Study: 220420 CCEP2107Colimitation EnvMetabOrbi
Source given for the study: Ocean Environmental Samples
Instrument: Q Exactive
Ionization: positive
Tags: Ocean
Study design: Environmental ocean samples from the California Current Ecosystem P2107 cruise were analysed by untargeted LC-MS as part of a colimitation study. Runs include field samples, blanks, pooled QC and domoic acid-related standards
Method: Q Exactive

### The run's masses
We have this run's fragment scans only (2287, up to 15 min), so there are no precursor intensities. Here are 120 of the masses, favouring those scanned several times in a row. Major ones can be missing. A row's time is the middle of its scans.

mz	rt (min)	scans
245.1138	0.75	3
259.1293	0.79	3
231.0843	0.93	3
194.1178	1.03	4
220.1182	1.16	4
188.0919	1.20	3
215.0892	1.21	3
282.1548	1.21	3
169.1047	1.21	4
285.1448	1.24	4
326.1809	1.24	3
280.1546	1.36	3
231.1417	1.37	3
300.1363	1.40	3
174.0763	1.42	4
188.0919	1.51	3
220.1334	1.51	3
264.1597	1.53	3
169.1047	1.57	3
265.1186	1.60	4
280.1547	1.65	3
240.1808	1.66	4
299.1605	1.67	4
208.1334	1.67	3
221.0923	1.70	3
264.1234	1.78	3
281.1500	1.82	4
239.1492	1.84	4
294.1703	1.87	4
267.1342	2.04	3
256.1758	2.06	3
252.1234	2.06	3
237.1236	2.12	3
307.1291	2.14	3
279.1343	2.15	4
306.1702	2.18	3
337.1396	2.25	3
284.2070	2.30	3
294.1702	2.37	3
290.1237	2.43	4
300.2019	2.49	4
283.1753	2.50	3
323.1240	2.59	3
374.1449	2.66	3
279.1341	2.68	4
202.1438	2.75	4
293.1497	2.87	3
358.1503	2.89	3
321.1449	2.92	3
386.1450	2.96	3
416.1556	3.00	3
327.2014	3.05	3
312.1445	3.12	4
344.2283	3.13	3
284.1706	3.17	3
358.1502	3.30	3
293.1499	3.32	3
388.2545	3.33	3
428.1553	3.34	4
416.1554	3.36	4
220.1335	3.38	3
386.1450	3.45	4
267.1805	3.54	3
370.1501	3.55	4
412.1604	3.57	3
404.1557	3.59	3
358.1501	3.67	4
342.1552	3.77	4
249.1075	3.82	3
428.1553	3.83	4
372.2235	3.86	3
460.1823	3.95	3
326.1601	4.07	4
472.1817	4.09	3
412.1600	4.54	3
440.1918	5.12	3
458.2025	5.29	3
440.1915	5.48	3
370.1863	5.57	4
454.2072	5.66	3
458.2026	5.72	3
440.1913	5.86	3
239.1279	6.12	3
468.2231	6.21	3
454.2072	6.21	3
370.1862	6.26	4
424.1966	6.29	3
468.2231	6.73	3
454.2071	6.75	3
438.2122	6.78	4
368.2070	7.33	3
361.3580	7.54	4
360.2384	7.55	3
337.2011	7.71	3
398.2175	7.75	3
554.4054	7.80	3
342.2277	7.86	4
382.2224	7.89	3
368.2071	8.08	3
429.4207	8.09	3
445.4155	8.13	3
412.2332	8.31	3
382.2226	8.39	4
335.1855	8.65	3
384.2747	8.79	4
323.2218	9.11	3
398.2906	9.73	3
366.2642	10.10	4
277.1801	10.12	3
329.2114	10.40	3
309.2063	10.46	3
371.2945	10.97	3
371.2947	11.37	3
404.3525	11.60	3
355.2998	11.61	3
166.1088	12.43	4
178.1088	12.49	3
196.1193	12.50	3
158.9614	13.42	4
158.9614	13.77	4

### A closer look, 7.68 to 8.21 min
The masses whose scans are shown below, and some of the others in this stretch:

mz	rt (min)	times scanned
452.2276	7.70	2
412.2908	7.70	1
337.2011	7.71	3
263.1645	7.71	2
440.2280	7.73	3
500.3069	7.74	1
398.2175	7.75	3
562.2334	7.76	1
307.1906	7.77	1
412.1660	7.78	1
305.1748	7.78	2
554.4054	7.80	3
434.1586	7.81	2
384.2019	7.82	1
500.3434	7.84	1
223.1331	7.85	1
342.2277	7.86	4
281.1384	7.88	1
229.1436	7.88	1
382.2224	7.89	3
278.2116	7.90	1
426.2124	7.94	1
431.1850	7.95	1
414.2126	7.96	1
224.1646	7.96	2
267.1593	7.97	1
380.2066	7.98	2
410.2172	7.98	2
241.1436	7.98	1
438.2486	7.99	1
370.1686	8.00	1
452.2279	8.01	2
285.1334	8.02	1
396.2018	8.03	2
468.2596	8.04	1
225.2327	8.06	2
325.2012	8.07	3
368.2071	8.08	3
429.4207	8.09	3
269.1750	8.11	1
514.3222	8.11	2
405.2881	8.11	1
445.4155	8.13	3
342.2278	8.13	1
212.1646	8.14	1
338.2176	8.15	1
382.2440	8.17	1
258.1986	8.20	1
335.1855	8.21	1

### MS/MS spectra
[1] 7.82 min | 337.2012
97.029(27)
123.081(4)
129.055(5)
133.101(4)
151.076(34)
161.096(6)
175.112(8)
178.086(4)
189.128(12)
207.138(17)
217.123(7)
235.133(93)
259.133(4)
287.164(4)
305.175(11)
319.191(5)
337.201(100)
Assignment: Likely formula C19H28O5 ([M+H]+, ion C19H29O5+). Estimated probability 0.83.
Fragment ions:
97.029 C5H5O2+
123.081 C8H11O+
129.055 C6H9O3+
133.101 C10H13+
151.076 C9H11O2+
161.096 C11H13O+
175.112 C12H15O+
189.128 C13H17O+
207.138 C13H19O2+
217.123 C14H17O2+
235.133 C14H19O3+
259.133 C16H19O3+
287.164 C18H23O3+
305.175 C18H25O4+ (CH4O lost)
319.191 C19H27O4+ (H2O lost)
337.201 precursor

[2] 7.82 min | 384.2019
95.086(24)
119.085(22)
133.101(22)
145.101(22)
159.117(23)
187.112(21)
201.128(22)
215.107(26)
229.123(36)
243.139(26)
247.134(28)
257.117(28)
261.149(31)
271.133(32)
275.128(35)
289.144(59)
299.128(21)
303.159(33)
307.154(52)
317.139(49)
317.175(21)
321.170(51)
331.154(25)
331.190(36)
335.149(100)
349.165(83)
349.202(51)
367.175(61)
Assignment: Likely formula C19H26O7 ([M+NH4]+, ion C19H30NO7+). Estimated probability 0.97.
Fragment ions:
95.086 C7H11+
119.085 C9H11+
133.101 C10H13+
145.101 C11H13+
159.117 C12H15+
187.112 C13H15O+
201.128 C14H17O+
243.139 C16H19O2+
247.134 C15H19O3+
257.117 C16H17O3+
261.149 C16H21O3+
271.133 C17H19O3+
275.128 C16H19O4+
289.144 C17H21O4+
299.128 C18H19O4+
303.159 C18H23O4+
307.154 C17H23O5+ (C2H7NO2 lost)
317.139 C18H21O5+
321.170 C18H25O5+ (CH5NO2 lost)
331.154 C19H23O5+ (2 H2O + NH3 lost)
335.149 C18H23O6+
349.165 C19H25O6+ (H2O + NH3 lost)
367.175 C19H27O7+ (NH3 lost)

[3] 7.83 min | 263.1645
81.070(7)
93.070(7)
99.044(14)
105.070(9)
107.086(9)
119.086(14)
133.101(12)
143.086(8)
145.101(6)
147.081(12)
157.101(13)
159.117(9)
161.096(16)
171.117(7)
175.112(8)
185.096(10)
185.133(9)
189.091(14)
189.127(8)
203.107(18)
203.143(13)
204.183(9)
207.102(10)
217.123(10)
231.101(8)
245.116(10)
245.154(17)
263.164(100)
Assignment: The ion is C16H23O3+. Estimated probability 1.00.
Fragment ions:
81.070 C6H9+
93.070 C7H9+
99.044 C5H7O2+
105.070 C8H9+
107.086 C8H11+
119.086 C9H11+
133.101 C10H13+
143.086 C11H11+
145.101 C11H13+
147.081 C10H11O+
157.101 C12H13+
159.117 C12H15+
161.096 C11H13O+
171.117 C13H15+ (C3H8O3 lost)
175.112 C12H15O+ (C4H8O2 lost)
185.096 C13H13O+
185.133 C14H17+ (C2H6O3 lost)
189.091 C12H13O2+ (C4H10O lost)
189.127 C13H17O+ (C3H6O2 lost)
203.107 C13H15O2+ (C3H8O lost)
203.143 C14H19O+ (C2H4O2 lost)
207.102 C12H15O3+ (C4H8 lost)
217.123 C14H17O2+ (C2H6O lost)
245.154 C16H21O2+ (H2O lost)
263.164 precursor

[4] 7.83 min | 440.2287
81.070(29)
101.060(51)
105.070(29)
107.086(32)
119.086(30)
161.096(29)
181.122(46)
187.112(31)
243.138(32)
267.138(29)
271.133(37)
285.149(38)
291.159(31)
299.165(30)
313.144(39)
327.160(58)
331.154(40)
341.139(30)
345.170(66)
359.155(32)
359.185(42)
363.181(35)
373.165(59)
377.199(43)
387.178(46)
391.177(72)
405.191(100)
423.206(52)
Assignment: Likely formula C22H30O8 ([M+NH4]+, ion C22H34NO8+). Estimated probability 0.94.
Fragment ions:
81.070 C6H9+
101.060 C5H9O2+
105.070 C8H9+
107.086 C8H11+
119.086 C9H11+
161.096 C11H13O+
181.122 C11H17O2+
187.112 C13H15O+
243.138 C16H19O2+
291.159 C17H23O4+
299.165 C19H23O3+
313.144 C19H21O4+
327.160 C20H23O4+
331.154 C19H23O5+
341.139 C20H21O5+
345.170 C20H25O5+
359.185 C21H27O5+
363.181 C20H27O6+ (C2H7NO2 lost)
373.165 C21H25O6+
405.191 C22H29O7+ (H2O + NH3 lost)

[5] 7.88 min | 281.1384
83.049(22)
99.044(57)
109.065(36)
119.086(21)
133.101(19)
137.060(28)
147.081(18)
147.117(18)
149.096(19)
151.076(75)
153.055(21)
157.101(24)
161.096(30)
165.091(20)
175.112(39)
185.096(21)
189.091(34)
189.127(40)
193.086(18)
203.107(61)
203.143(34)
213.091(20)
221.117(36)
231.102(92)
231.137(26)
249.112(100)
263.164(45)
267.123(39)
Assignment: Likely formula C15H20O5 ([M+H]+, ion C15H21O5+). Estimated probability 0.87.
Fragment ions:
83.049 C5H7O+
99.044 C5H7O2+
109.065 C7H9O+
119.086 C9H11+
133.101 C10H13+
137.060 C8H9O2+
147.081 C10H11O+
147.117 C11H15+
149.096 C10H13O+
151.076 C9H11O2+
153.055 C8H9O3+
157.101 C12H13+
161.096 C11H13O+
165.091 C10H13O2+
175.112 C12H15O+
185.096 C13H13O+
189.091 C12H13O2+ (C3H8O3 lost)
189.127 C13H17O+ (C2H4O4 lost)
193.086 C11H13O3+ (C4H8O2 lost)
203.107 C13H15O2+ (C2H6O3 lost)
203.143 C14H19O+ (CH2O4 lost)
213.091 C14H13O2+
221.117 C13H17O3+ (C2H4O2 lost)
231.102 C14H15O3+
249.112 C14H17O4+ (CH4O lost)
267.123 C14H19O5+ (CH2 lost)

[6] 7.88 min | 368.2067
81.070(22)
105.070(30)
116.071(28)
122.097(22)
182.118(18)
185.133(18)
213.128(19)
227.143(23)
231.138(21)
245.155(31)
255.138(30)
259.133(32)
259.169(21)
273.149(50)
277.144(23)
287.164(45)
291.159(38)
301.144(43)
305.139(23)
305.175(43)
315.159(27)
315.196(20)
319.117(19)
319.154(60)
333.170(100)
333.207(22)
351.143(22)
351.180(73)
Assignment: The ion is C19H30NO6+. Estimated probability 1.00.
Fragment ions:
81.070 C6H9+
105.070 C8H9+
182.118 C10H16NO2+
185.133 C14H17+
227.143 C16H19O+
231.138 C15H19O2+
245.155 C16H21O2+
255.138 C17H19O2+
259.133 C16H19O3+
259.169 C17H23O2+
273.149 C17H21O3+
277.144 C16H21O4+ (C3H9NO2 lost)
287.164 C18H23O3+
291.159 C17H23O4+ (C2H7NO2 lost)
301.144 C18H21O4+
305.139 C17H21O5+
305.175 C18H25O4+ (CH5NO2 lost)
315.159 C19H23O4+ (2 H2O + NH3 lost)
319.154 C18H23O5+
333.170 C19H25O5+ (H2O + NH3 lost)
351.180 C19H27O6+ (NH3 lost)

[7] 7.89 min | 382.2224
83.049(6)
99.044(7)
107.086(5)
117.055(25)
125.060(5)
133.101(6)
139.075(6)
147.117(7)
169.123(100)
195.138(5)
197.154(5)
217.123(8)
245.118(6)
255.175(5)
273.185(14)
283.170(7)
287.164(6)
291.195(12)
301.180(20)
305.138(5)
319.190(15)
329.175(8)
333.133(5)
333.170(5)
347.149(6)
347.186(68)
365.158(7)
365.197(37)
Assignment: Likely formula C20H28O6 ([M+NH4]+, ion C20H32NO6+). Estimated probability 0.97.
Fragment ions:
83.049 C5H7O+
99.044 C5H7O2+
107.086 C8H11+
117.055 C5H9O3+
125.060 C7H9O2+
133.101 C10H13+
139.075 C8H11O2+
147.117 C11H15+
169.123 C10H17O2+
195.138 C12H19O2+
197.154 C12H21O2+
217.123 C14H17O2+
255.175 C18H23O+
273.185 C18H25O2+
283.170 C19H23O2+
287.164 C18H23O3+
291.195 C18H27O3+ (C2H5NO3 lost)
301.180 C19H25O3+
305.138 C17H21O5+
319.190 C19H27O4+ (CH5NO2 lost)
329.175 C20H25O4+ (2 H2O + NH3 lost)
333.170 C19H25O5+
347.186 C20H27O5+ (H2O + NH3 lost)
365.197 C20H29O6+ (NH3 lost)

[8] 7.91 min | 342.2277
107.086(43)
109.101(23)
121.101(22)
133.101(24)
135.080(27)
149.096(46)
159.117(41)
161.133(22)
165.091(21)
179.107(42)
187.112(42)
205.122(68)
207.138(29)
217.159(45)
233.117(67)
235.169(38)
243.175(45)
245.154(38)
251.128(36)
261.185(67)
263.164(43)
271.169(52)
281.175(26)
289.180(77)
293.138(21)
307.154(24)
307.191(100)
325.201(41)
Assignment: Likely formula C18H28O5 ([M+NH4]+, ion C18H32NO5+). Estimated probability 0.99.
Fragment ions:
107.086 C8H11+
109.101 C8H13+
121.101 C9H13+
133.101 C10H13+
135.080 C9H11O+
149.096 C10H13O+
159.117 C12H15+
161.133 C12H17+
165.091 C10H13O2+
179.107 C11H15O2+
187.112 C13H15O+
207.138 C13H19O2+
217.159 C15H21O+
235.169 C15H23O2+
243.175 C17H23O+
245.154 C16H21O2+
261.185 C17H25O2+
263.164 C16H23O3+
271.169 C18H23O2+
281.175 C16H25O4+ (C2H7NO lost)
289.180 C18H25O3+ (2 H2O + NH3 lost)
307.191 C18H27O4+ (H2O + NH3 lost)
325.201 C18H29O5+ (NH3 lost)

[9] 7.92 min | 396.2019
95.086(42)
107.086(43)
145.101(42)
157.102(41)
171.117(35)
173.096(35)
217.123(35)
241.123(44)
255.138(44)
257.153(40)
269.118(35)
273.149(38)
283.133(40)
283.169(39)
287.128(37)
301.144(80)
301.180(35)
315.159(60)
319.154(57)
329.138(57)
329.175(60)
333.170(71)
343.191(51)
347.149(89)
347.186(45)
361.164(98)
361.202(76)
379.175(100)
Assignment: Likely formula C20H26O7 ([M+NH4]+, ion C20H30NO7+). Estimated probability 0.94.
Fragment ions:
95.086 C7H11+
107.086 C8H11+
145.101 C11H13+
157.102 C12H13+
171.117 C13H15+
173.096 C12H13O+
217.123 C14H17O2+
255.138 C17H19O2+
257.153 C17H21O2+
269.118 C17H17O3+
273.149 C17H21O3+
283.133 C18H19O3+
283.169 C19H23O2+
287.128 C17H19O4+
301.144 C18H21O4+
301.180 C19H25O3+ (CH5NO4 lost)
315.159 C19H23O4+
319.154 C18H23O5+ (C2H7NO2 lost)
329.138 C19H21O5+
333.170 C19H25O5+ (CH5NO2 lost)
347.149 C19H23O6+
361.164 C20H25O6+ (H2O + NH3 lost)
379.175 C20H27O7+ (NH3 lost)

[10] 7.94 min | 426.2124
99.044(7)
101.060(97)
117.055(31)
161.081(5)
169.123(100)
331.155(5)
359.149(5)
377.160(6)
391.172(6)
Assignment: Likely formula C21H28O8 ([M+NH4]+, ion C21H32NO8+). Estimated probability 0.85.
Fragment ions:
99.044 C5H7O2+
101.060 C5H9O2+
117.055 C5H9O3+
161.081 C7H13O4+
169.123 C10H17O2+
331.155 C19H23O5+
359.149 C20H23O6+
377.160 C20H25O7+

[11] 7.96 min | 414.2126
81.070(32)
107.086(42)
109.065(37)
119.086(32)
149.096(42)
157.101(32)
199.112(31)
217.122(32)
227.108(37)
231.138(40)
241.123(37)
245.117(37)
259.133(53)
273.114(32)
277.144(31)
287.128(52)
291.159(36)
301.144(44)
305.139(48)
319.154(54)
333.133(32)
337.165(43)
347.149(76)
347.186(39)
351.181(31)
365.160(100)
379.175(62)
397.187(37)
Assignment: Likely formula C20H28O8 ([M+NH4]+, ion C20H32NO8+). Estimated probability 0.96.
Fragment ions:
81.070 C6H9+
107.086 C8H11+
109.065 C7H9O+
119.086 C9H11+
149.096 C10H13O+
157.101 C12H13+
199.112 C14H15O+
217.122 C14H17O2+
227.108 C15H15O2+
231.138 C15H19O2+
277.144 C16H21O4+
287.128 C17H19O4+
291.159 C17H23O4+
301.144 C18H21O4+
305.139 C17H21O5+
319.154 C18H23O5+
333.133 C18H21O6+
337.165 C18H25O6+ (C2H7NO2 lost)
347.149 C19H23O6+
351.181 C19H27O6+ (CH5NO2 lost)
365.160 C19H25O7+
379.175 C20H27O7+ (H2O + NH3 lost)
397.187 C20H29O8+ (NH3 lost)

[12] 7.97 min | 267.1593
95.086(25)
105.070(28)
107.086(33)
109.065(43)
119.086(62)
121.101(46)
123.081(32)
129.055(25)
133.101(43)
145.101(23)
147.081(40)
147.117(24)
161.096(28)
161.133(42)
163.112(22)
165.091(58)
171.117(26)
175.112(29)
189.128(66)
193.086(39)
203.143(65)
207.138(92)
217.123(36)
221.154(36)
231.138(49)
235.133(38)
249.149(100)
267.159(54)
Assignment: The ion is C15H23O4+. Estimated probability 1.00.
Fragment ions:
95.086 C7H11+
105.070 C8H9+
107.086 C8H11+
109.065 C7H9O+
119.086 C9H11+
121.101 C9H13+
123.081 C8H11O+
129.055 C6H9O3+
133.101 C10H13+
145.101 C11H13+
147.081 C10H11O+
147.117 C11H15+
161.096 C11H13O+
161.133 C12H17+
163.112 C11H15O+
165.091 C10H13O2+
171.117 C13H15+
175.112 C12H15O+ (C3H8O3 lost)
189.128 C13H17O+ (C2H6O3 lost)
193.086 C11H13O3+ (C4H10O lost)
203.143 C14H19O+ (CH2O2 + H2O lost)
207.138 C13H19O2+ (C2H4O2 lost)
217.123 C14H17O2+
221.154 C14H21O2+ (CH2O2 lost)
231.138 C15H19O2+ (2 H2O lost)
235.133 C14H19O3+ (CH4O lost)
249.149 C15H21O3+ (H2O lost)
267.159 precursor

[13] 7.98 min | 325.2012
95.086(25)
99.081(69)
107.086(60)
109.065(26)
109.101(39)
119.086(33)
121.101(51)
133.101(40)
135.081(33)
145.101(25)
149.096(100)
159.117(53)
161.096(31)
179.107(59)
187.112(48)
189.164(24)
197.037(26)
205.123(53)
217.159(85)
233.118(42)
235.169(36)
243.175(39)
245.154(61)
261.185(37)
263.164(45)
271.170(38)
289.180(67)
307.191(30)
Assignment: The ion is C18H29O5+. Estimated probability 1.00.
Fragment ions:
95.086 C7H11+
99.081 C6H11O+
107.086 C8H11+
109.065 C7H9O+
109.101 C8H13+
119.086 C9H11+
121.101 C9H13+
133.101 C10H13+
135.081 C9H11O+
145.101 C11H13+
149.096 C10H13O+
159.117 C12H15+
161.096 C11H13O+
179.107 C11H15O2+
189.164 C14H21+
205.123 C13H17O2+
217.159 C15H21O+
235.169 C15H23O2+ (C3H6O3 lost)
243.175 C17H23O+
245.154 C16H21O2+
261.185 C17H25O2+ (CH2O2 + H2O lost)
263.164 C16H23O3+ (C2H6O2 lost)
271.170 C18H23O2+ (3 H2O lost)
289.180 C18H25O3+ (2 H2O lost)
307.191 C18H27O4+ (H2O lost)

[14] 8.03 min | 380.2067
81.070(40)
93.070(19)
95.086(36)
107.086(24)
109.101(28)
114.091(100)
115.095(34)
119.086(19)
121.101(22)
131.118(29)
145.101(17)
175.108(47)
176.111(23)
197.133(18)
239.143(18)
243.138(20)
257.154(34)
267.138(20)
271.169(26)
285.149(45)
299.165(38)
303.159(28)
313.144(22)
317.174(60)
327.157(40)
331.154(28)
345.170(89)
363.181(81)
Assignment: The ion is C20H30NO6+. Estimated probability 1.00.
Fragment ions:
81.070 C6H9+
93.070 C7H9+
95.086 C7H11+
107.086 C8H11+
109.101 C8H13+
119.086 C9H11+
121.101 C9H13+
145.101 C11H13+
197.133 C15H17+
239.143 C17H19O+
243.138 C16H19O2+
257.154 C17H21O2+
267.138 C18H19O2+
271.169 C18H23O2+
285.149 C18H21O3+
299.165 C19H23O3+
303.159 C18H23O4+ (C2H7NO2 lost)
313.144 C19H21O4+
317.174 C19H25O4+ (CH5NO2 lost)
331.154 C19H23O5+
345.170 C20H25O5+ (H2O + NH3 lost)
363.181 C20H27O6+ (NH3 lost)

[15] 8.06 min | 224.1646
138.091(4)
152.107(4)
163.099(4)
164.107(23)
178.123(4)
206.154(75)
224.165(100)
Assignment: Likely formula C13H21NO2 ([M+H]+, ion C13H22NO2+). Estimated probability 0.85.
Fragment ions:
138.091 C8H12NO+ (C5H10O lost)
152.107 C9H14NO+ (C4H8O lost)
164.107 C10H14NO+ (C3H8O lost)
178.123 C11H16NO+ (C2H6O lost)
206.154 C13H20NO+ (H2O lost)
224.165 precursor

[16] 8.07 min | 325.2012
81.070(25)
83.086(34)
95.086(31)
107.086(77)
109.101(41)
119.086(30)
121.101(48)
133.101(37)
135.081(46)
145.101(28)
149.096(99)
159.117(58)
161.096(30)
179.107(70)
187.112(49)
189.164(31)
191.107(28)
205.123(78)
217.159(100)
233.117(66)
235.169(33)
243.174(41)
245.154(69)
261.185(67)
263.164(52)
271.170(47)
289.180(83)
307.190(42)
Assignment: The ion is C18H29O5+. Estimated probability 1.00.
Fragment ions:
81.070 C6H9+
83.086 C6H11+
95.086 C7H11+
107.086 C8H11+
109.101 C8H13+
119.086 C9H11+
121.101 C9H13+
133.101 C10H13+
135.081 C9H11O+
145.101 C11H13+
149.096 C10H13O+
159.117 C12H15+
161.096 C11H13O+
179.107 C11H15O2+
189.164 C14H21+
191.107 C12H15O2+
205.123 C13H17O2+
217.159 C15H21O+
235.169 C15H23O2+ (C3H6O3 lost)
243.174 C17H23O+
245.154 C16H21O2+
261.185 C17H25O2+ (CH2O2 + H2O lost)
263.164 C16H23O3+ (C2H6O2 lost)
271.170 C18H23O2+ (3 H2O lost)
289.180 C18H25O3+ (2 H2O lost)
307.190 C18H27O4+ (H2O lost)

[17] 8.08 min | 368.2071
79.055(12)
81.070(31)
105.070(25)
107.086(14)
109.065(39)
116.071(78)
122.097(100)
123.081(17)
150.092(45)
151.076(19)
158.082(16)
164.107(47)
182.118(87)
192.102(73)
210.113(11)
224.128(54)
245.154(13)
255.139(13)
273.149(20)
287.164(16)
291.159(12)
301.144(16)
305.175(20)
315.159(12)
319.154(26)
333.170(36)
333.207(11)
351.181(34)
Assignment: The ion is C19H30NO6+. Estimated probability 0.99.
Fragment ions:
79.055 C6H7+
81.070 C6H9+
105.070 C8H9+
107.086 C8H11+
109.065 C7H9O+
123.081 C8H11O+
150.092 C9H12NO+
151.076 C9H11O2+
158.082 C7H12NO3+
164.107 C10H14NO+
182.118 C10H16NO2+
192.102 C11H14NO2+
210.113 C11H16NO3+
224.128 C12H18NO3+
245.154 C16H21O2+
255.139 C17H19O2+
273.149 C17H21O3+
287.164 C18H23O3+
291.159 C17H23O4+ (C2H7NO2 lost)
301.144 C18H21O4+
305.175 C18H25O4+ (CH5NO2 lost)
315.159 C19H23O4+ (2 H2O + NH3 lost)
319.154 C18H23O5+
333.170 C19H25O5+ (H2O + NH3 lost)
351.181 C19H27O6+ (NH3 lost)

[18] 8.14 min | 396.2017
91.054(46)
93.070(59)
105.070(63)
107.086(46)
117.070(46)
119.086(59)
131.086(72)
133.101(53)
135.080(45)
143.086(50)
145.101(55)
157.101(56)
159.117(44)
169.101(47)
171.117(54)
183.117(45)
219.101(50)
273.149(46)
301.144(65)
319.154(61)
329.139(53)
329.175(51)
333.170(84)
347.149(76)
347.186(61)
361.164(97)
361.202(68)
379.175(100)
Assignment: Likely formula C20H26O7 ([M+NH4]+, ion C20H30NO7+). Estimated probability 0.96.
Fragment ions:
91.054 C7H7+
93.070 C7H9+
105.070 C8H9+
107.086 C8H11+
117.070 C9H9+
119.086 C9H11+
131.086 C10H11+
133.101 C10H13+
135.080 C9H11O+
143.086 C11H11+
145.101 C11H13+
157.101 C12H13+
159.117 C12H15+
169.101 C13H13+
171.117 C13H15+
183.117 C14H15+
219.101 C13H15O3+
273.149 C17H21O3+
301.144 C18H21O4+
319.154 C18H23O5+ (C2H7NO2 lost)
329.139 C19H21O5+
333.170 C19H25O5+ (CH5NO2 lost)
347.149 C19H23O6+
361.164 C20H25O6+ (H2O + NH3 lost)
379.175 C20H27O7+ (NH3 lost)

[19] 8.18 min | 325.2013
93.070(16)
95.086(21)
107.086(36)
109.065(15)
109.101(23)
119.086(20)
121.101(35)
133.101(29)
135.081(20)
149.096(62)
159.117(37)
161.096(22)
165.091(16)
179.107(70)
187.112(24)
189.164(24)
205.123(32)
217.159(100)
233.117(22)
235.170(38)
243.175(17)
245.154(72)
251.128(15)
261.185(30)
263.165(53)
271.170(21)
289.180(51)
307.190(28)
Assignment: The ion is C18H29O5+. Estimated probability 1.00.
Fragment ions:
93.070 C7H9+
95.086 C7H11+
107.086 C8H11+
109.065 C7H9O+
109.101 C8H13+
119.086 C9H11+
121.101 C9H13+
133.101 C10H13+
135.081 C9H11O+
149.096 C10H13O+
159.117 C12H15+
161.096 C11H13O+
165.091 C10H13O2+
179.107 C11H15O2+
189.164 C14H21+
205.123 C13H17O2+
217.159 C15H21O+
235.170 C15H23O2+ (C3H6O3 lost)
243.175 C17H23O+
245.154 C16H21O2+
251.128 C14H19O4+ (C4H10O lost)
261.185 C17H25O2+ (CH2O2 + H2O lost)
263.165 C16H23O3+ (C2H6O2 lost)
271.170 C18H23O2+ (3 H2O lost)
289.180 C18H25O3+ (2 H2O lost)
307.190 C18H27O4+ (H2O lost)

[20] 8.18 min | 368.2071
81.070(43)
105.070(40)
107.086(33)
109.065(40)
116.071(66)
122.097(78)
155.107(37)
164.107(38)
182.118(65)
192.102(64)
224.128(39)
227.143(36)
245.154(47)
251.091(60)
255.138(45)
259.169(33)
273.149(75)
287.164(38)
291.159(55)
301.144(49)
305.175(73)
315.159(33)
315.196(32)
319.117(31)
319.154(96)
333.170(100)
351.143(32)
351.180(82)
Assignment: The ion is C19H30NO6+. Estimated probability 1.00.
Fragment ions:
81.070 C6H9+
105.070 C8H9+
107.086 C8H11+
109.065 C7H9O+
155.107 C9H15O2+
164.107 C10H14NO+
182.118 C10H16NO2+
192.102 C11H14NO2+
224.128 C12H18NO3+
227.143 C16H19O+
245.154 C16H21O2+
251.091 C13H15O5+
255.138 C17H19O2+
259.169 C17H23O2+
273.149 C17H21O3+
287.164 C18H23O3+
291.159 C17H23O4+ (C2H7NO2 lost)
301.144 C18H21O4+
305.175 C18H25O4+ (CH5NO2 lost)
315.159 C19H23O4+ (2 H2O + NH3 lost)
319.154 C18H23O5+
333.170 C19H25O5+ (H2O + NH3 lost)
351.180 C19H27O6+ (NH3 lost)

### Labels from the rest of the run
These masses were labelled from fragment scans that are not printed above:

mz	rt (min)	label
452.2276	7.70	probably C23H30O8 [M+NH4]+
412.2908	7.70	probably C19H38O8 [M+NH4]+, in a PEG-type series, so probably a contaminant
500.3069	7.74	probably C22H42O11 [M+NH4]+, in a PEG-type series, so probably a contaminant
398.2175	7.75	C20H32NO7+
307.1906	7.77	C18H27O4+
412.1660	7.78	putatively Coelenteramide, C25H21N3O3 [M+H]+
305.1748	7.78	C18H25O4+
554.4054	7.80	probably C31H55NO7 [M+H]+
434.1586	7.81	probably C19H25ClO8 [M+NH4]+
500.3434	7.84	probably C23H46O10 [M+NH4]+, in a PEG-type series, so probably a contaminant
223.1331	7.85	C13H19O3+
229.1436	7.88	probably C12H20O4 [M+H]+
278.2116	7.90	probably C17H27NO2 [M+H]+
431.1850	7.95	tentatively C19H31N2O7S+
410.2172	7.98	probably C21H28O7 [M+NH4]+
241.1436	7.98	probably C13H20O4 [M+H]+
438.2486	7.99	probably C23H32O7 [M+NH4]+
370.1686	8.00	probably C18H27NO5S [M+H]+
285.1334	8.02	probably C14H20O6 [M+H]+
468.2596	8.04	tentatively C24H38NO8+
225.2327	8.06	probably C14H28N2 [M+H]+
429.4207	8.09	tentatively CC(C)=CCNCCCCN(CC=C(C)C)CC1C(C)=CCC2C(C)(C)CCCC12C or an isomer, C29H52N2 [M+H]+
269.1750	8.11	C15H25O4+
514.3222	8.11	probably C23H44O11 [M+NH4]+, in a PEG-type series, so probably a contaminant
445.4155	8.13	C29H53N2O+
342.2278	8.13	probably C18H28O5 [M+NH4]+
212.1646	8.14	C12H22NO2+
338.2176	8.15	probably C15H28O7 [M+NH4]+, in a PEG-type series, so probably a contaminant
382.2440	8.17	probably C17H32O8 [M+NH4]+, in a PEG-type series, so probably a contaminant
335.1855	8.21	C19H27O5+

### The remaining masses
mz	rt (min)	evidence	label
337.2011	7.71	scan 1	probably C19H28O5 [M+H]+
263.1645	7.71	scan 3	C16H23O3+
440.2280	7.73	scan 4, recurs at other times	probably C22H30O8 [M+NH4]+ (perhaps background, or a peak's tail)
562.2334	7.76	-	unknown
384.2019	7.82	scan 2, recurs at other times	probably C19H26O7 [M+NH4]+ (perhaps background, or a peak's tail)
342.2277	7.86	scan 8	probably C18H28O5 [M+NH4]+
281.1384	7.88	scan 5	probably C15H20O5 [M+H]+
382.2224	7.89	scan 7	probably C20H28O6 [M+NH4]+
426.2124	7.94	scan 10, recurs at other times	probably C21H28O8 [M+NH4]+ (perhaps background, or a peak's tail)
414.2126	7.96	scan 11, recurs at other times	probably C20H28O8 [M+NH4]+ (perhaps background, or a peak's tail)
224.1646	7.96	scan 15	probably C13H21NO2 [M+H]+
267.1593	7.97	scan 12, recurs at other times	C15H23O4+ (perhaps background, or a peak's tail)
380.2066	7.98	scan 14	C20H30NO6+
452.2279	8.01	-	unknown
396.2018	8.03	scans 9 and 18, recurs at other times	probably C20H26O7 [M+NH4]+ (perhaps background, or a peak's tail)
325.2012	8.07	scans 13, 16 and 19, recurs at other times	C18H29O5+ (perhaps background, or a peak's tail)
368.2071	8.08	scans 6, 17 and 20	C19H30NO6+
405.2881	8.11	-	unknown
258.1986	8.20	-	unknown